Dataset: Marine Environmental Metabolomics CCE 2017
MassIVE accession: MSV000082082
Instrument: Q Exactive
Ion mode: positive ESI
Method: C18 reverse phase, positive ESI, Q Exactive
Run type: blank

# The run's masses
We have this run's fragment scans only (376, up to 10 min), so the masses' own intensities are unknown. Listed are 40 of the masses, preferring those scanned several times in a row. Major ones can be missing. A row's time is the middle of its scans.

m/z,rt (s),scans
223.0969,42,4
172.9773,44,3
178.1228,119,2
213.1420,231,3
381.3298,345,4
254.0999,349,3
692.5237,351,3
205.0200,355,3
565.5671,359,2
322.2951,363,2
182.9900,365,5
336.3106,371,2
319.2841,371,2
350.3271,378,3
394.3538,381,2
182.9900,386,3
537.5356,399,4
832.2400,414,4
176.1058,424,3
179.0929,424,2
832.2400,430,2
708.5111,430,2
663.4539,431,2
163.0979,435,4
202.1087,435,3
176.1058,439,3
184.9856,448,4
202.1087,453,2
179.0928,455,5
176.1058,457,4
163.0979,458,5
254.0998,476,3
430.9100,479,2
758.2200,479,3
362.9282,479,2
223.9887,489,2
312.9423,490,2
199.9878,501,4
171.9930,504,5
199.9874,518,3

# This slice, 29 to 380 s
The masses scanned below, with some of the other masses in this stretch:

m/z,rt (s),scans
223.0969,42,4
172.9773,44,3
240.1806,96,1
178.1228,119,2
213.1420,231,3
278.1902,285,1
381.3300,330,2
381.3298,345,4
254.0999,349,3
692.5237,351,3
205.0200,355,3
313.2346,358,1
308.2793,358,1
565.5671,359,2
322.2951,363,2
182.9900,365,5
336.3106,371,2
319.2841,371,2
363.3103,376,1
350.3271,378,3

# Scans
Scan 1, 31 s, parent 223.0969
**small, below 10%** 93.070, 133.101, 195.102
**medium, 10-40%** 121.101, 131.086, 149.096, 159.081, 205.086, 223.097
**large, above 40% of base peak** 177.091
Likely formula C12H14O4 ([M+H]+, ion C12H15O4+). Confidence 0.86.
Annotated peaks:
93.070 C7H9+
121.101 C9H13+
131.086 C10H11+ (C2H4O4 lost)
133.101 C10H13+ (C2H2O4 lost)
149.096 C10H13O+ (C2H2O3 lost)
159.081 C11H11O+ (CH2O2 + H2O lost)
177.091 C11H13O2+ (CH2O2 lost)
195.102 C11H15O3+ (CO lost)
205.086 C12H13O3+ (H2O lost)
223.097 precursor

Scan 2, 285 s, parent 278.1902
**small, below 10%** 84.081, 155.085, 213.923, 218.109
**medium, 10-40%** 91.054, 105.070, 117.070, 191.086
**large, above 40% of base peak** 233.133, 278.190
[M+H]+ of Amitriptyline (C20H23N); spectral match. CN(C)CCC=C1c2ccccc2CCc2ccccc21.
Annotated peaks:
84.081 C5H10N+
91.054 C7H7+ benzyl/tropylium
105.070 C8H9+
117.070 C9H9+
155.085 C12H11+
191.086 C15H11+ (C5H13N lost)
218.109 C17H14+•
233.133 C18H17+ (C2H7N lost)
278.190 precursor

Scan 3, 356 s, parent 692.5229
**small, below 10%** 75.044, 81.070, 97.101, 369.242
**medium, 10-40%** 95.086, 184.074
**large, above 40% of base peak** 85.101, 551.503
Ion formula C37H75NO8P+; adduct and structure open. Confidence 1.00.
Annotated peaks:
75.044 C3H7O2+
81.070 C6H9+
85.101 C6H13+
95.086 C7H11+
97.101 C7H13+
184.074 C5H15NO4P+
551.503 C35H67O4+

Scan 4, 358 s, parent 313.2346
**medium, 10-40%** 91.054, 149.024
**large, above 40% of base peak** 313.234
Likely formula C16H34O4 ([M+Na]+, ion C16H34NaO4+). Another ion of the same compound would help confirm this. Confidence 0.90.
Annotated peaks:
91.054 C7H7+
313.234 precursor

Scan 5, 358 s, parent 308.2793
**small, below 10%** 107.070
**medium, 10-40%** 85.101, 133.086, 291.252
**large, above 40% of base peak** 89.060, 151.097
Elutes with scan 4, and together they fit one molecule, C16H34O4, as [M+Na]+ there and [M+NH4]+ here. [M+NH4]+ of C16H34O4; a weak lead is 2-[2-(2-decoxyethoxy)ethoxy]ethanol, CCCCCCCCCCOCCOCCOCCO or something close to it. Confidence 0.56.
Annotated peaks:
85.101 C6H13+
107.070 C4H11O3+
151.097 C6H15O4+
291.252 C16H35O4+ (NH3 lost)

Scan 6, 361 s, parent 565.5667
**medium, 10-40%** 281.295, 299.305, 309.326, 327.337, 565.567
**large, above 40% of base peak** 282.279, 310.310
Likely formula C36H72N2O2 ([M+H]+, ion C36H73N2O2+). Confidence 0.99.
Chance of each structure for C36H72N2O2 [M+H]+:
N-[2-(hexadecanoylamino)ethyl]octadecanamide, CCCCCCCCCCCCCCCCCC(=O)NCCNC(=O)CCCCCCCCCCCCCCC: 0.57
other: 0.43
Annotated peaks:
281.295 C18H37N2+
282.279 C18H36NO+
299.305 C18H39N2O+
309.326 C20H41N2+
310.310 C20H40NO+
327.337 C20H43N2O+
565.567 precursor

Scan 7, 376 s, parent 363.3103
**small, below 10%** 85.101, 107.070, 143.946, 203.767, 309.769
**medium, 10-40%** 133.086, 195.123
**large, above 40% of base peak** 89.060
Likely formula C20H42O5 ([M+H]+, ion C20H43O5+). Confidence 0.96. Likely class: Organooxygen compounds.
Annotated peaks:
85.101 C6H13+
107.070 C4H11O3+
195.123 C8H19O5+

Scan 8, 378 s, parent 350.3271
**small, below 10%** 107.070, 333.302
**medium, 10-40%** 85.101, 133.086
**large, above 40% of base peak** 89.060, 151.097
Likely formula C19H40O4 ([M+NH4]+, ion C19H44NO4+). Confidence 0.93. Likely class: Organooxygen compounds.
Chance of each structure for C19H40O4 [M+NH4]+:
2-[2-(2-tridecoxyethoxy)ethoxy]ethanol, CCCCCCCCCCCCCOCCOCCOCCO: 0.50
2-[2-(2-tridecan-2-yloxyethoxy)ethoxy]ethanol, CCCCCCCCCCCC(C)OCCOCCOCCO: 0.09
other: 0.41
Annotated peaks:
85.101 C6H13+
107.070 C4H11O3+
151.097 C6H15O4+
333.302 C19H41O4+ (NH3 lost)

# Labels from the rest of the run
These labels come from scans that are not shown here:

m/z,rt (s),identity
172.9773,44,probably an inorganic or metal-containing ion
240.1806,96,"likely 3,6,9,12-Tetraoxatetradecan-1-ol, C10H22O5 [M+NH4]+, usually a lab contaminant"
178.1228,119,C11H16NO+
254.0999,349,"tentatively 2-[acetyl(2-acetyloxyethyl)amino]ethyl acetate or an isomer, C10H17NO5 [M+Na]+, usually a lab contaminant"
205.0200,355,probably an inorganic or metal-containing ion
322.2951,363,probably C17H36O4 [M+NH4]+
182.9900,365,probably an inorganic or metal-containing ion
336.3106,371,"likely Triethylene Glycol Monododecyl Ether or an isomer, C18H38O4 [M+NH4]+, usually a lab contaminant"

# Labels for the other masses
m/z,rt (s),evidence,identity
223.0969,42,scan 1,probably C12H14O4 [M+H]+
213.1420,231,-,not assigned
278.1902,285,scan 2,"putatively Amitriptyline, C20H23N [M+H]+"
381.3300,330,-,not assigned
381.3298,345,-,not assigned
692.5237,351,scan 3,C37H75NO8P+
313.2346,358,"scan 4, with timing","probably [M+Na]+ of the molecule that gives 308.2793 (tentatively 2-[2-(2-decoxyethoxy)ethoxy]ethanol or an isomer), usually a lab contaminant"
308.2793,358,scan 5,"tentatively 2-[2-(2-decoxyethoxy)ethoxy]ethanol or an isomer, C16H34O4 [M+NH4]+, usually a lab contaminant"
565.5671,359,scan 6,probably C36H72N2O2 [M+H]+
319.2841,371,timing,"probably [M+H]+ of the molecule that gives 336.3106 (likely Triethylene Glycol Monododecyl Ether or an isomer), usually a lab contaminant"
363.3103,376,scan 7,probably C20H42O5 [M+H]+
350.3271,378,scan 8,probably C19H40O4 [M+NH4]+

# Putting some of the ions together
- At 358 s, 2 masses probably come from one molecule, tentatively 2-[2-(2-decoxyethoxy)ethoxy]ethanol or an isomer (C16H34O4), usually a lab contaminant: 308.2793 [M+NH4]+ and 313.2346 [M+Na]+.
- At 371 s, 2 masses probably come from one molecule, likely Triethylene Glycol Monododecyl Ether or an isomer (C18H38O4), usually a lab contaminant: 336.3106 [M+NH4]+ and 319.2841 [M+H]+.